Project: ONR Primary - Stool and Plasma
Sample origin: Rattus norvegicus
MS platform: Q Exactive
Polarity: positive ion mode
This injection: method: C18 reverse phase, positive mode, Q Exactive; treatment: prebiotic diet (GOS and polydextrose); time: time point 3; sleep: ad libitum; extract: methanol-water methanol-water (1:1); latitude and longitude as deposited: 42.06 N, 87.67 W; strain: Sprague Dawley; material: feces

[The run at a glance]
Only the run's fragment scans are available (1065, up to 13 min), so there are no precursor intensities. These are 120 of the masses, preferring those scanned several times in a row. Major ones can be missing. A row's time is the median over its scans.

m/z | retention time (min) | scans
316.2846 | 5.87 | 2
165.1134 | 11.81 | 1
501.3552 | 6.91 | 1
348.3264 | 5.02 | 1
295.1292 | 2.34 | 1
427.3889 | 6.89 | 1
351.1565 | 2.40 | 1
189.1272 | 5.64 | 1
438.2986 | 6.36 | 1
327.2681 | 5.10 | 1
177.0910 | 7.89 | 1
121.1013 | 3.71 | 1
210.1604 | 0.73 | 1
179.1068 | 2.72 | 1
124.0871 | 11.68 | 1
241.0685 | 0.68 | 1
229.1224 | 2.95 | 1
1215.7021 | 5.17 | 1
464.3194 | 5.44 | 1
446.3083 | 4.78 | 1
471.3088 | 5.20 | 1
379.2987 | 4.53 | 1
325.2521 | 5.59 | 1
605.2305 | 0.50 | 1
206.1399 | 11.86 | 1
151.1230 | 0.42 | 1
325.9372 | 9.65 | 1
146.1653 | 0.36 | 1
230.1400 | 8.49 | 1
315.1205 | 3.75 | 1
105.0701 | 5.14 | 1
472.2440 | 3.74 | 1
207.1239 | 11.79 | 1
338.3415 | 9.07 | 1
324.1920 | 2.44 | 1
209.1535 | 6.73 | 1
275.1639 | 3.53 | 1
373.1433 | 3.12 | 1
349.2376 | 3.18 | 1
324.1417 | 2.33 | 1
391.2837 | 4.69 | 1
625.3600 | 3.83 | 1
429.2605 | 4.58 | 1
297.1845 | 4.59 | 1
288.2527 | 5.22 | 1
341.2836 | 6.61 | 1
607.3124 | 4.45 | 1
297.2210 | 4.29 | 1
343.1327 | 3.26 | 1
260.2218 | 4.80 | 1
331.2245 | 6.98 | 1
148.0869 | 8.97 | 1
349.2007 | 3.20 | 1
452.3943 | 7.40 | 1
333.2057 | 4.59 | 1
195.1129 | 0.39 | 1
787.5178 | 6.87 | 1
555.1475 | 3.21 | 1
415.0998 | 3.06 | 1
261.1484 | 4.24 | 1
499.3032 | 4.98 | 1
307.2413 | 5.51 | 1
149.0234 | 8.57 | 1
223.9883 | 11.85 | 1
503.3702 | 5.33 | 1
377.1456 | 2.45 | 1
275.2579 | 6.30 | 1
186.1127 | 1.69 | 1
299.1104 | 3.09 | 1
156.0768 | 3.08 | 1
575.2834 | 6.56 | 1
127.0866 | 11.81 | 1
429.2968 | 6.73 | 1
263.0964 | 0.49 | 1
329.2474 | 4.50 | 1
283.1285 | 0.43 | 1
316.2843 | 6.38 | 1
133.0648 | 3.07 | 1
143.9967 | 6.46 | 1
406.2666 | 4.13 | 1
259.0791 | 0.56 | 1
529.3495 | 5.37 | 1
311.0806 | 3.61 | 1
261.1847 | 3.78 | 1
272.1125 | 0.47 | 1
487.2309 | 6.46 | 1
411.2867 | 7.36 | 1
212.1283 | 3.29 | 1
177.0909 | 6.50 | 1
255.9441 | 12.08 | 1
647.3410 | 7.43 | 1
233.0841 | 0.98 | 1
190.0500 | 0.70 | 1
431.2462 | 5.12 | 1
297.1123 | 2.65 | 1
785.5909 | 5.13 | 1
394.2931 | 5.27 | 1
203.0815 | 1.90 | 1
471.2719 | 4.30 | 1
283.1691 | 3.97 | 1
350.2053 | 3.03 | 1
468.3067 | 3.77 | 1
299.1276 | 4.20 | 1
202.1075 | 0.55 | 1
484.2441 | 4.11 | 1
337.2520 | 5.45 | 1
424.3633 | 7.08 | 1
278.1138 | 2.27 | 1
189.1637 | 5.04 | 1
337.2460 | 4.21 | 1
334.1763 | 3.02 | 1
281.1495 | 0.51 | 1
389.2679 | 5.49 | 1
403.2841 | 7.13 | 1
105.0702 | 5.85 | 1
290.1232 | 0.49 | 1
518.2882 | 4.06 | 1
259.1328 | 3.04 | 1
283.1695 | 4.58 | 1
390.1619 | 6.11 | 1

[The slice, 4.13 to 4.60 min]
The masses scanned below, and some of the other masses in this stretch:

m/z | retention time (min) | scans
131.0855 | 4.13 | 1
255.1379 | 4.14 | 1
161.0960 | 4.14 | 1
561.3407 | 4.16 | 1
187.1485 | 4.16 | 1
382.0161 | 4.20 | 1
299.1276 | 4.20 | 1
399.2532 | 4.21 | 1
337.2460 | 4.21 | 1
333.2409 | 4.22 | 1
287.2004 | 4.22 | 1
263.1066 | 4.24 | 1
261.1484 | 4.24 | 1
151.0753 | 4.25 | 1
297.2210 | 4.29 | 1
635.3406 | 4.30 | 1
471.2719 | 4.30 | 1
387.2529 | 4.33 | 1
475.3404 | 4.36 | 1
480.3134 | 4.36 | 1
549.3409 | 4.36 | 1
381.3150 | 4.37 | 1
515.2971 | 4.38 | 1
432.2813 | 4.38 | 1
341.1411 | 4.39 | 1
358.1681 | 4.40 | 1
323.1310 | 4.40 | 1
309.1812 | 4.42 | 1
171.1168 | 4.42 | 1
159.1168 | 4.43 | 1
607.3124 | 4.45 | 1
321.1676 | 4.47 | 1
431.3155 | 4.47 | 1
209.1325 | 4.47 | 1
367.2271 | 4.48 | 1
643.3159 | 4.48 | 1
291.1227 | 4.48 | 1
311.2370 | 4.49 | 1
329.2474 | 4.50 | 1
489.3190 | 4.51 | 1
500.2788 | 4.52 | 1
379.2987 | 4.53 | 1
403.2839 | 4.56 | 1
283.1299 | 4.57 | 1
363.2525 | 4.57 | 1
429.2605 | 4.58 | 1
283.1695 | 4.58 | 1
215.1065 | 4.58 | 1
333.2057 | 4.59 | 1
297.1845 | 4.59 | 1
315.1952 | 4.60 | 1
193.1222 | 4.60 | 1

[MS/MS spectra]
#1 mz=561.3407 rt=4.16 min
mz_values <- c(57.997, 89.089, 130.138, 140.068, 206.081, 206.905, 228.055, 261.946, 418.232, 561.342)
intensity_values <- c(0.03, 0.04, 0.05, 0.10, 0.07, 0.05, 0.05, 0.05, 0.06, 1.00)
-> Ion formula probably C30H50NaO8+. A better scan would help confirm this.

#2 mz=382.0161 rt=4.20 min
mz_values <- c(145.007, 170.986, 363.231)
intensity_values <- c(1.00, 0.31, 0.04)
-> [M+H]+ of C14H11N3O6S2, probably 5'-Carboxy meloxicam, CN1C(C(=O)Nc2ncc(C(=O)O)s2)=C(O)c2ccccc2S1(=O)=O. Estimated probability 0.77. Likely class: Benzothiazines.
Fragment ions:
  145.007: C4H5N2O2S+ (*Nc1ncc(C(=O)O)s1)
  170.986: C5H3N2O3S+ (*C(=O)Nc1ncc(C(=O)O)s1)
Chance of each structure for C14H11N3O6S2 [M+H]+:
  5'-Carboxy meloxicam, CN1C(C(=O)Nc2ncc(C(=O)O)s2)=C(O)c2ccccc2S1(=O)=O (77%)
  something else (23%)

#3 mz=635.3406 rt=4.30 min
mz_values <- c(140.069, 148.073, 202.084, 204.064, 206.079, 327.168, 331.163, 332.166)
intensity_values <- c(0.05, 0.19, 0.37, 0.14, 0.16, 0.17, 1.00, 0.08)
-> Ranked ion formulas (unconfirmed): C33H48N4NaO7+ 0.12.

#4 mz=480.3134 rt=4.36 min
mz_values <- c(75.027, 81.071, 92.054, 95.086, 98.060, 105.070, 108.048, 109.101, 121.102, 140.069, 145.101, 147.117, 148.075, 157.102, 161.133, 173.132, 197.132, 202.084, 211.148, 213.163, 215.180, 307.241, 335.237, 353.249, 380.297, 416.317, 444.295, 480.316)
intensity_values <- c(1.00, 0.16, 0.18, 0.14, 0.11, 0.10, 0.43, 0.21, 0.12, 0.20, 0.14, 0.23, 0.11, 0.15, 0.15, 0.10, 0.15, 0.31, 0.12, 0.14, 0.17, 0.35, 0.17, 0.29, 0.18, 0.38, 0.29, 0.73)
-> Likely formula C27H45NO4S ([M+H]+, ion C27H46NO4S+). Estimated probability 0.92. Likely class: Steroids and steroid derivatives.
Fragment ions:
  75.027: C3H7S+
  81.071: C6H9+
  92.054: C3H10NS+
  95.086: C7H11+
  98.060: C5H8NO+
  105.070: C8H9+
  108.048: C3H10NOS+
  109.101: C8H13+
  121.102: C9H13+
  145.101: C11H13+
  147.117: C11H15+
  148.075: C9H10NO+
  157.102: C12H13+
  161.133: C12H17+
  173.132: C13H17+
  197.132: C15H17+
  211.148: C16H19+
  213.163: C16H21+
  215.180: C16H23+
  335.237: C24H31O+
  416.317: C26H42NO3+ loss of CH4OS
  444.295: C27H42NO2S+ loss of 2 H2O
  480.316: C27H46NO4S+ precursor
Chance of each structure for C27H45NO4S [M+H]+:
  CSCCNC(=O)CCC(C)C1CCC2C3C(O)CC4CC(O)CCC4(C)C3CC(=O)C12C (in silico) (23%)
  something else (77%)

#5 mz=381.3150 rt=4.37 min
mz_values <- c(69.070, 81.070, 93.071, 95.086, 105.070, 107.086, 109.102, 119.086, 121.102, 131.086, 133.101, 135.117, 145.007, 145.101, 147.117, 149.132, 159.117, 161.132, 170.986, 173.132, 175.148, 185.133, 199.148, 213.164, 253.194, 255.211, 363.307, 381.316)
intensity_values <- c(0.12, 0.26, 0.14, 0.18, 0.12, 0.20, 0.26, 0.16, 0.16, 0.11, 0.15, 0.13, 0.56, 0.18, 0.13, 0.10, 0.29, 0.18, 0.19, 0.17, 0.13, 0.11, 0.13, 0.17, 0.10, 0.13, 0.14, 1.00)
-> The ion is C27H41O+. Estimated probability 0.91. Likely class: Steroids and steroid derivatives.
Fragment ions:
  69.070: C5H9+
  81.070: C6H9+
  93.071: C7H9+
  95.086: C7H11+
  105.070: C8H9+
  107.086: C8H11+
  109.102: C8H13+
  119.086: C9H11+
  121.102: C9H13+
  131.086: C10H11+
  133.101: C10H13+
  135.117: C10H15+
  145.101: C11H13+
  147.117: C11H15+
  149.132: C11H17+
  159.117: C12H15+
  161.132: C12H17+
  173.132: C13H17+
  175.148: C13H19+
  185.133: C14H17+
  199.148: C15H19+
  213.164: C16H21+
  255.211: C19H27+
  381.316: C27H41O+ precursor
Chance of each structure:
  CC(C=CC1CC1C)C1CCC2C3=CC=C4CC(O)CCC4(C)C3CCC21C as [M+H]+ (5%)
  C=C(C)CC=CC(C)C1CCC2C3=CC=C4CC(O)CCC4(C)C3CCC21C as [M+H]+ (5%)
  Secalciferol, C=C1CCC(O)CC1=CC=C1CCCC2(C)C1CCC2C(C)CCC(O)C(C)(C)O as [M+H-2H2O]+ (4%)
  CC(CCC(O)C(C)(C)O)C1CCC2C3=CC=C4CC(O)CCC4(C)C3CCC21C as [M+H-2H2O]+ (4%)
  something else (82%)

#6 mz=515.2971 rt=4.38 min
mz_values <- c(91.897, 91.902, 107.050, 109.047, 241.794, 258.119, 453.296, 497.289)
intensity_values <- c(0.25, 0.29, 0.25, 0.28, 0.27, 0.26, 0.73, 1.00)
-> Ion formula probably C28H44NaO7+.

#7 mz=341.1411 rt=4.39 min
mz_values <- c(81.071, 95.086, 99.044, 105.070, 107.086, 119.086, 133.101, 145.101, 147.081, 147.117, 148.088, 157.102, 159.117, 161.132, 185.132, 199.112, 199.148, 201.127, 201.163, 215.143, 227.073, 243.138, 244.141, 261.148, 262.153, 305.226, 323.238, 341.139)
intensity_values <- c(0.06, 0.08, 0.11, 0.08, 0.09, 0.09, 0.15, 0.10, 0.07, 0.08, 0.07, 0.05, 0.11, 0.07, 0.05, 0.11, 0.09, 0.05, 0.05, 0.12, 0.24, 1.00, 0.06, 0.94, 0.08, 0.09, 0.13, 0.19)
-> The ion is C17H25O5S+. Another ion of the same compound would help confirm this. Estimated probability 0.90.
Fragment ions:
  81.071: C6H9+
  95.086: C7H11+
  99.044: C5H7O2+
  105.070: C8H9+
  107.086: C8H11+
  119.086: C9H11+
  133.101: C10H13+
  145.101: C11H13+
  147.081: C10H11O+
  147.117: C11H15+
  157.102: C12H13+
  159.117: C12H15+
  161.132: C12H17+
  185.132: C14H17+
  199.112: C14H15O+
  199.148: C15H19+
  201.127: C14H17O+
  201.163: C15H21+
  215.143: C15H19O+
  227.073: C11H15O3S+
  243.138: C16H19O2+
  261.148: C16H21O3+ loss of CH4O2S
  341.139: C17H25O5S+ precursor

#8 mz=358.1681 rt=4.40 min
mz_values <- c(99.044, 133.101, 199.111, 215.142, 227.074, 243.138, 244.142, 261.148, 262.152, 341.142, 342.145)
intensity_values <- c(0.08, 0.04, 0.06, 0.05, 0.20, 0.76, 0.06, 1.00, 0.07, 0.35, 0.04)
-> Likely formula C17H24O5S ([M+NH4]+, ion C17H28NO5S+). Estimated probability 0.96.
Fragment ions:
  99.044: C5H7O2+
  215.142: C15H19O+
  227.074: C11H15O3S+
  243.138: C16H19O2+
  261.148: C16H21O3+
  341.142: C17H25O5S+ loss of NH3

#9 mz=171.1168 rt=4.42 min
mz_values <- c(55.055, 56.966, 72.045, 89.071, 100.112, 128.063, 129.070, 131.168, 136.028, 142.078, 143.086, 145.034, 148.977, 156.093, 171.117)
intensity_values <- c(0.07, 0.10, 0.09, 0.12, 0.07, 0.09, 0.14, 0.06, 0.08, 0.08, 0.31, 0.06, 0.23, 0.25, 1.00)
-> The ion is C13H15+. Estimated probability 0.95.
Fragment ions:
  55.055: C4H7+
  128.063: C10H8+•
  129.070: C10H9+ loss of C3H6
  142.078: C11H10+•
  143.086: C11H11+ loss of C2H4
  156.093: C12H12+•
  171.117: C13H15+ precursor

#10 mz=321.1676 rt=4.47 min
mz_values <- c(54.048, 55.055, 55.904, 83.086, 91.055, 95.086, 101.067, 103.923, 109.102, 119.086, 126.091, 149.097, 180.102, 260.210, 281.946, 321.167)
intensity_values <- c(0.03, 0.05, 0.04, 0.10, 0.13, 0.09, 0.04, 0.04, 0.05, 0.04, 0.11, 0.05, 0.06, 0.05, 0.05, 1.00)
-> Fragments with one fitting formula: 149.097 C10H13O+, 126.091 C7H12NO+, 119.086 C9H11+, 109.102 C8H13+, 95.086 C7H11+, 91.055 C7H7+, 83.086 C6H11+. Commonly read as 91.055 (benzyl or tropylium), though other structures fit.

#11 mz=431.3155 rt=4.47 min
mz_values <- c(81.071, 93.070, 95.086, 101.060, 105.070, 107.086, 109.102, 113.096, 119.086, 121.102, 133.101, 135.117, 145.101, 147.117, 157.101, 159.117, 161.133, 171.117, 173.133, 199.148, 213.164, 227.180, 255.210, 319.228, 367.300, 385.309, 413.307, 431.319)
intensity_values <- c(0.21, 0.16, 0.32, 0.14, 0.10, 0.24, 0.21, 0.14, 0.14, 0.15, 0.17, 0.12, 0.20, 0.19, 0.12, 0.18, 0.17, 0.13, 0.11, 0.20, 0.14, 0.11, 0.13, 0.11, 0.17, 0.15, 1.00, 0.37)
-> The ion is C27H43O4+. Estimated probability 1.00. Likely class: Steroids and steroid derivatives.
Fragment ions:
  81.071: C6H9+
  93.070: C7H9+
  95.086: C7H11+
  101.060: C5H9O2+
  105.070: C8H9+
  107.086: C8H11+
  109.102: C8H13+
  113.096: C7H13O+
  119.086: C9H11+
  121.102: C9H13+
  133.101: C10H13+
  135.117: C10H15+
  145.101: C11H13+
  147.117: C11H15+
  157.101: C12H13+
  159.117: C12H15+
  161.133: C12H17+
  171.117: C13H15+
  173.133: C13H17+
  199.148: C15H19+
  213.164: C16H21+
  227.180: C17H23+
  255.210: C19H27+
  319.228: C20H31O3+
  367.300: C26H39O+ loss of CH2O2 + H2O
  413.307: C27H41O3+ loss of H2O
  431.319: C27H43O4+ precursor

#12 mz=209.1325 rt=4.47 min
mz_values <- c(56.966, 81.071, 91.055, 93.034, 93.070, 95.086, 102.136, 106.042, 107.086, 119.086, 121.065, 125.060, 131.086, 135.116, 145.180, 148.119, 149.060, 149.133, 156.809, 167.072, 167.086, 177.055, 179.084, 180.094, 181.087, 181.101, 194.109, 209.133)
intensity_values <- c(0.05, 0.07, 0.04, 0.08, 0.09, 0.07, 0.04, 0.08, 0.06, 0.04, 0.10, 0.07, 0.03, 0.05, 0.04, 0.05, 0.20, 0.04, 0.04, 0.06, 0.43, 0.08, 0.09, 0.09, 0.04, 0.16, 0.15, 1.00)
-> The ion is C16H17+. Estimated probability 0.92.
Fragment ions:
  81.071: C6H9+
  91.055: C7H7+
  93.070: C7H9+
  95.086: C7H11+
  107.086: C8H11+
  119.086: C9H11+ loss of C7H6
  131.086: C10H11+ loss of C6H6
  167.086: C13H11+ loss of C3H6
  180.094: C14H12+•
  181.101: C14H13+ loss of C2H4
  194.109: C15H14+•
  209.133: C16H17+ precursor
Chance of each structure for C16H18O [M+H-H2O]+:
  2-(4-phenylphenyl)butan-2-ol, CCC(C)(O)c1ccc(-c2ccccc2)cc1 (17%)
  2-(2-phenylphenyl)butan-2-ol, CCC(C)(O)c1ccccc1-c1ccccc1 (3%)
  something else (80%)

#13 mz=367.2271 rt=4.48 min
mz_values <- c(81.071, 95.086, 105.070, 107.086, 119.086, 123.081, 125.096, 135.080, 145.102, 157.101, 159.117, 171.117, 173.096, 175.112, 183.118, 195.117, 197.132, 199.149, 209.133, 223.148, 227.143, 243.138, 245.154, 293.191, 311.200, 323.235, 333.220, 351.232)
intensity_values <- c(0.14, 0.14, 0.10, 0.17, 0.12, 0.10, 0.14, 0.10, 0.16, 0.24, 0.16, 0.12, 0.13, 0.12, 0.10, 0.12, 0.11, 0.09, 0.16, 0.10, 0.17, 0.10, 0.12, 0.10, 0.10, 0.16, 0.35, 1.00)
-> Ion formula probably C24H31O3+. Estimated probability 0.74.
Fragment ions:
  81.071: C6H9+
  95.086: C7H11+
  105.070: C8H9+
  107.086: C8H11+
  119.086: C9H11+
  123.081: C8H11O+
  125.096: C8H13O+
  135.080: C9H11O+
  145.102: C11H13+
  157.101: C12H13+
  159.117: C12H15+
  171.117: C13H15+
  173.096: C12H13O+
  175.112: C12H15O+
  183.118: C14H15+
  195.117: C15H15+
  197.132: C15H17+
  199.149: C15H19+
  209.133: C16H17+
  223.148: C17H19+
  227.143: C16H19O+
  243.138: C16H19O2+
  245.154: C16H21O2+
  293.191: C21H25O+ loss of C3H6O2
  311.200: C21H27O2+ loss of C3H4O

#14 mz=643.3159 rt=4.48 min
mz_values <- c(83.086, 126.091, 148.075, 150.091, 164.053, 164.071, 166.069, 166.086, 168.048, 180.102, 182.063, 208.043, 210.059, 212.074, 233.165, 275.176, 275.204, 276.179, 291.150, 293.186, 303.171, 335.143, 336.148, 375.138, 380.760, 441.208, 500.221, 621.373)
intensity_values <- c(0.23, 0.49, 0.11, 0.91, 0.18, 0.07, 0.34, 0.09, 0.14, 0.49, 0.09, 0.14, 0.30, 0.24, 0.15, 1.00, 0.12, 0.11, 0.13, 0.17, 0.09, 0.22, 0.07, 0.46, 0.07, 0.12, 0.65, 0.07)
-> Likely formula C33H46N4O7S ([M+H]+, ion C33H47N4O7S+). Estimated probability 0.76.
Fragment ions:
  83.086: C6H11+
  126.091: C7H12NO+
  148.075: C9H10NO+
  150.091: C9H12NO+
  164.053: C9H10NS+
  164.071: C9H10NO2+
  166.069: C9H12NS+
  166.086: C9H12NO2+
  168.048: C8H10NOS+
  180.102: C10H14NO2+
  182.063: C9H12NOS+
  208.043: C10H10NO2S+
  210.059: C10H12NO2S+
  212.074: C10H14NO2S+
  233.165: C14H21N2O+
  275.176: C16H23N2O2+
  275.204: C15H31O2S+
  293.186: C16H25N2O3+
  303.171: C17H23N2O3+
  375.138: C19H23N2O4S+
  441.208: C24H31N3O3S+•
  500.221: C26H34N3O5S+

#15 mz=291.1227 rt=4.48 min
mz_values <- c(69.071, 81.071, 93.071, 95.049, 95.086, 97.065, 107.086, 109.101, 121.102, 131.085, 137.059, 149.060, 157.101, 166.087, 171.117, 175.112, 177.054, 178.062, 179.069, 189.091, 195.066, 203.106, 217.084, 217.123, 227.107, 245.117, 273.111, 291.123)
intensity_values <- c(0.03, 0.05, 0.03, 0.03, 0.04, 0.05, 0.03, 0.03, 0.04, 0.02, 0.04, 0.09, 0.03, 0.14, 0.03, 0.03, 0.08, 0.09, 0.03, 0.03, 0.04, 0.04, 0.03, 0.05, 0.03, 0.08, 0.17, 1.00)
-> The ion is C16H19O5+. Estimated probability 0.99.
Fragment ions:
  69.071: C5H9+
  81.071: C6H9+
  93.071: C7H9+
  95.049: C6H7O+
  95.086: C7H11+
  97.065: C6H9O+
  107.086: C8H11+
  109.101: C8H13+
  121.102: C9H13+
  131.085: C10H11+
  137.059: C8H9O2+
  149.060: C9H9O2+
  157.101: C12H13+
  171.117: C13H15+
  175.112: C12H15O+
  177.054: C10H9O3+
  178.062: C10H10O3+•
  189.091: C12H13O2+
  195.066: C10H11O4+ loss of C6H8O
  203.106: C13H15O2+ loss of C3H4O3
  217.123: C14H17O2+ loss of C2H2O3
  227.107: C15H15O2+ loss of CH2O2 + H2O
  245.117: C15H17O3+ loss of CH2O2
  291.123: C16H19O5+ precursor

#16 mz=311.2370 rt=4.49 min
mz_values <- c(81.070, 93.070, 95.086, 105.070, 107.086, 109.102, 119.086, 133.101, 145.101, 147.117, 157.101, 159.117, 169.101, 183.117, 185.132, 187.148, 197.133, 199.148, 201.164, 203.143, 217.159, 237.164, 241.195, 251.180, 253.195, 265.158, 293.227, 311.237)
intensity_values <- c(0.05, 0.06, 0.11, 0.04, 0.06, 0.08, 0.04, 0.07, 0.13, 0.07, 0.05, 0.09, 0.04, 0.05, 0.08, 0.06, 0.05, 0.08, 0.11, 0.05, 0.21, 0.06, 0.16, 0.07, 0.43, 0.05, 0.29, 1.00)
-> The ion is C22H31O+. Estimated probability 0.99.
Fragment ions:
  81.070: C6H9+
  93.070: C7H9+
  95.086: C7H11+
  105.070: C8H9+
  107.086: C8H11+
  109.102: C8H13+
  119.086: C9H11+
  133.101: C10H13+
  145.101: C11H13+
  147.117: C11H15+
  157.101: C12H13+
  159.117: C12H15+
  169.101: C13H13+
  183.117: C14H15+
  185.132: C14H17+
  187.148: C14H19+
  197.133: C15H17+
  199.148: C15H19+
  201.164: C15H21+
  203.143: C14H19O+
  217.159: C15H21O+ loss of C7H10
  237.164: C18H21+ loss of C4H10O
  241.195: C18H25+ loss of C4H6O
  251.180: C19H23+ loss of C3H8O
  253.195: C19H25+ loss of C3H6O
  293.227: C22H29+ loss of H2O
  311.237: C22H31O+ precursor

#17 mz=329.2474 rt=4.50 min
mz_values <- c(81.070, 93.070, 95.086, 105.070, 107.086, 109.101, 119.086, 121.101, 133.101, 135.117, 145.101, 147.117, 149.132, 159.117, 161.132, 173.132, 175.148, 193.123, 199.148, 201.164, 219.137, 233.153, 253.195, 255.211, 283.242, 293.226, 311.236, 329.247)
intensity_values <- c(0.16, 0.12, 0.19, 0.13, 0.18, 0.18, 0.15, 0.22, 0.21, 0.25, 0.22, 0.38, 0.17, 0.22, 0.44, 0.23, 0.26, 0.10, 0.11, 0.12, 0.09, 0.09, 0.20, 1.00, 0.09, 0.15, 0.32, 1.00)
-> The ion is C22H33O2+. Estimated probability 1.00. Likely class: Steroids and steroid derivatives.
Fragment ions:
  81.070: C6H9+
  93.070: C7H9+
  95.086: C7H11+
  105.070: C8H9+
  107.086: C8H11+
  109.101: C8H13+
  119.086: C9H11+
  121.101: C9H13+
  133.101: C10H13+
  135.117: C10H15+
  145.101: C11H13+
  147.117: C11H15+
  149.132: C11H17+
  159.117: C12H15+
  161.132: C12H17+
  173.132: C13H17+
  175.148: C13H19+
  193.123: C12H17O2+
  199.148: C15H19+
  201.164: C15H21+
  233.153: C15H21O2+ loss of C7H12
  253.195: C19H25+ loss of C3H8O2
  255.211: C19H27+ loss of C3H6O2
  283.242: C21H31+ loss of CH2O2
  293.226: C22H29+ loss of 2 H2O
  311.236: C22H31O+ loss of H2O
  329.247: C22H33O2+ precursor

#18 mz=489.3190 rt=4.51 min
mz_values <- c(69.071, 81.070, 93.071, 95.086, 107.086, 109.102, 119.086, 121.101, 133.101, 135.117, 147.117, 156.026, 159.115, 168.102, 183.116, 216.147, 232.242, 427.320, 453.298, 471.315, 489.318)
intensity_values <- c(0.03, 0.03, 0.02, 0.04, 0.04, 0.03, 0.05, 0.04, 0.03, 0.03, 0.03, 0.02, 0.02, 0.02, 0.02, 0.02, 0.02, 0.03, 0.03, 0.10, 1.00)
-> Likely formula C27H46O6 ([M+Na]+, ion C27H46NaO6+). Estimated probability 0.95. Likely class: Steroids and steroid derivatives.
Fragment ions:
  69.071: C5H9+
  81.070: C6H9+
  93.071: C7H9+
  95.086: C7H11+
  107.086: C8H11+
  109.102: C8H13+
  119.086: C9H11+
  121.101: C9H13+
  133.101: C10H13+
  135.117: C10H15+
  147.117: C11H15+
  183.116: C14H15+
  489.318: C27H46NaO6+ precursor

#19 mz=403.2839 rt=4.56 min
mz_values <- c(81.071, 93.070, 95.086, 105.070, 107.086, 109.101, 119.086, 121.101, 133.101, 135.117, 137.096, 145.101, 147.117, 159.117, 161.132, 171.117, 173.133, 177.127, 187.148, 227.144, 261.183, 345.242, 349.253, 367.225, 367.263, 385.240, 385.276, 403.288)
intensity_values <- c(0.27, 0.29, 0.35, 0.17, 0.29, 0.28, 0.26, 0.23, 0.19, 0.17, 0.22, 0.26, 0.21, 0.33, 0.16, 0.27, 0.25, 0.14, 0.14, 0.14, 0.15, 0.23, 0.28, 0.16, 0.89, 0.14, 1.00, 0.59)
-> Mass differences fit 2 H2O to 367.263, 3 H2O to 349.253. Fragments with one fitting formula: 173.133 C13H17+, 171.117 C13H15+, 161.132 C12H17+, 159.117 C12H15+, 147.117 C11H15+, 145.101 C11H13+, 137.096 C9H13O+, 135.117 C10H15+, 133.101 C10H13+, 121.101 C9H13+, 119.086 C9H11+, 109.101 C8H13+, 107.086 C8H11+, 105.070 C8H9+, 95.086 C7H11+, 93.070 C7H9+, 81.071 C6H9+.

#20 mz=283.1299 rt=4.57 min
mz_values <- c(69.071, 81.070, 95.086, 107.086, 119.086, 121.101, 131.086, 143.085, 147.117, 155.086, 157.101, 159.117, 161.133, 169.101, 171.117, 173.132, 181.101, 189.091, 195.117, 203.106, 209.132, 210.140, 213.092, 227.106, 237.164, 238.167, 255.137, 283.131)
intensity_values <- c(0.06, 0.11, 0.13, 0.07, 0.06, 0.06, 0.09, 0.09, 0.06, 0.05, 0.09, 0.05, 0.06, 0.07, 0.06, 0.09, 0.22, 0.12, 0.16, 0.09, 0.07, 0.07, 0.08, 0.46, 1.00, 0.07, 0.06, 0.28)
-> Ion formula probably C16H20NaO3+. Estimated probability 0.54.
Fragment ions:
  69.071: C5H9+
  81.070: C6H9+
  95.086: C7H11+
  107.086: C8H11+
  119.086: C9H11+
  121.101: C9H13+
  131.086: C10H11+
  143.085: C11H11+
  147.117: C11H15+
  155.086: C12H11+
  157.101: C12H13+
  159.117: C12H15+
  161.133: C12H17+
  169.101: C13H13+
  171.117: C13H15+
  173.132: C13H17+
  181.101: C14H13+
  189.091: C12H13O2+ loss of C4H7NaO
  195.117: C15H15+
  203.106: C13H15O2+ loss of C3H5NaO
  209.132: C16H17+
  213.092: C14H13O2+
  227.106: C15H15O2+
  283.131: C16H20NaO3+ precursor

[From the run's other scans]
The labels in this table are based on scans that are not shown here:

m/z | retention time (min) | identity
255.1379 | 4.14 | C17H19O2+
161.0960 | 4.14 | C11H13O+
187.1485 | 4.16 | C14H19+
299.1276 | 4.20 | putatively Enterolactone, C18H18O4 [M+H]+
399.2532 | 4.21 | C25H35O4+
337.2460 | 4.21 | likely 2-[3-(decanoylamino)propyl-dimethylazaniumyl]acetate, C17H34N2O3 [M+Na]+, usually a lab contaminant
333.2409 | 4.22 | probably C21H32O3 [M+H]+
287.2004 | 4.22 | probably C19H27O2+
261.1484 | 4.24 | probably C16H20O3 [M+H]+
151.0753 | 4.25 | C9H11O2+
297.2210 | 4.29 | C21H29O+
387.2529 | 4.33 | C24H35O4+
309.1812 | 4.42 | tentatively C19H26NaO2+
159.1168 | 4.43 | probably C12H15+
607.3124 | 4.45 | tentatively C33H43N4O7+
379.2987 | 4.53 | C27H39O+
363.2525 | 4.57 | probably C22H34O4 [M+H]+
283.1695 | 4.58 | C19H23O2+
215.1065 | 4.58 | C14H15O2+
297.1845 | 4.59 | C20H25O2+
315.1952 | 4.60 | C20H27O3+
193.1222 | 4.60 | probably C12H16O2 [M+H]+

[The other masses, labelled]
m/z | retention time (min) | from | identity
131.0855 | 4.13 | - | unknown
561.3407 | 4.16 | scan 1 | tentatively C30H50NaO8+
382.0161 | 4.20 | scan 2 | likely 5'-Carboxy meloxicam, C14H11N3O6S2 [M+H]+
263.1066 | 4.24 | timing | probably [M+H-2H2O]+ of the molecule that gives 299.1276 (putatively Enterolactone)
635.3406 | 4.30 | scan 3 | unknown
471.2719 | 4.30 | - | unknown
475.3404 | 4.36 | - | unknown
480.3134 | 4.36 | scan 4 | probably C27H45NO4S [M+H]+
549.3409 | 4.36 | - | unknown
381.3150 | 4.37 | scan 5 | C27H41O+
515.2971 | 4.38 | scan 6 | tentatively C28H44NaO7+
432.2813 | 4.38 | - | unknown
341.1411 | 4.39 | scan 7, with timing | probably [M+H]+ of the molecule that gives 358.1681 (C17H24O5S)
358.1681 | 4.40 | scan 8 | probably C17H24O5S [M+NH4]+
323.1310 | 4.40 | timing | probably [M+H-H2O]+ of the molecule that gives 358.1681 (C17H24O5S)
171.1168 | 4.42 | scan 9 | C13H15+
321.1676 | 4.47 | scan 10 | unknown
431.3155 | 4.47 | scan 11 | C27H43O4+
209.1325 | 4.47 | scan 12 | C16H17+
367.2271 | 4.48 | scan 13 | tentatively C24H31O3+
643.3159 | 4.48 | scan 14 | probably C33H46N4O7S [M+H]+
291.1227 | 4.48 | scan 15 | C16H19O5+
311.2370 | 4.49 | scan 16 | C22H31O+
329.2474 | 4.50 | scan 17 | C22H33O2+
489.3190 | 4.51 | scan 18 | probably C27H46O6 [M+Na]+
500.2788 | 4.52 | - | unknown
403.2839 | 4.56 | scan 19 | unknown
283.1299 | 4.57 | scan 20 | tentatively C16H20NaO3+
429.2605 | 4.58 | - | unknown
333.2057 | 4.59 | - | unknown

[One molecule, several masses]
- At 4.20 min, 2 masses probably come from one molecule, putatively Enterolactone (C18H18O4): 299.1276 [M+H]+ and 263.1066 [M+H-2H2O]+.
- At 4.40 min, 3 masses probably come from one molecule, C17H24O5S: 358.1681 [M+NH4]+, 341.1411 [M+H]+ and 323.1310 [M+H-H2O]+.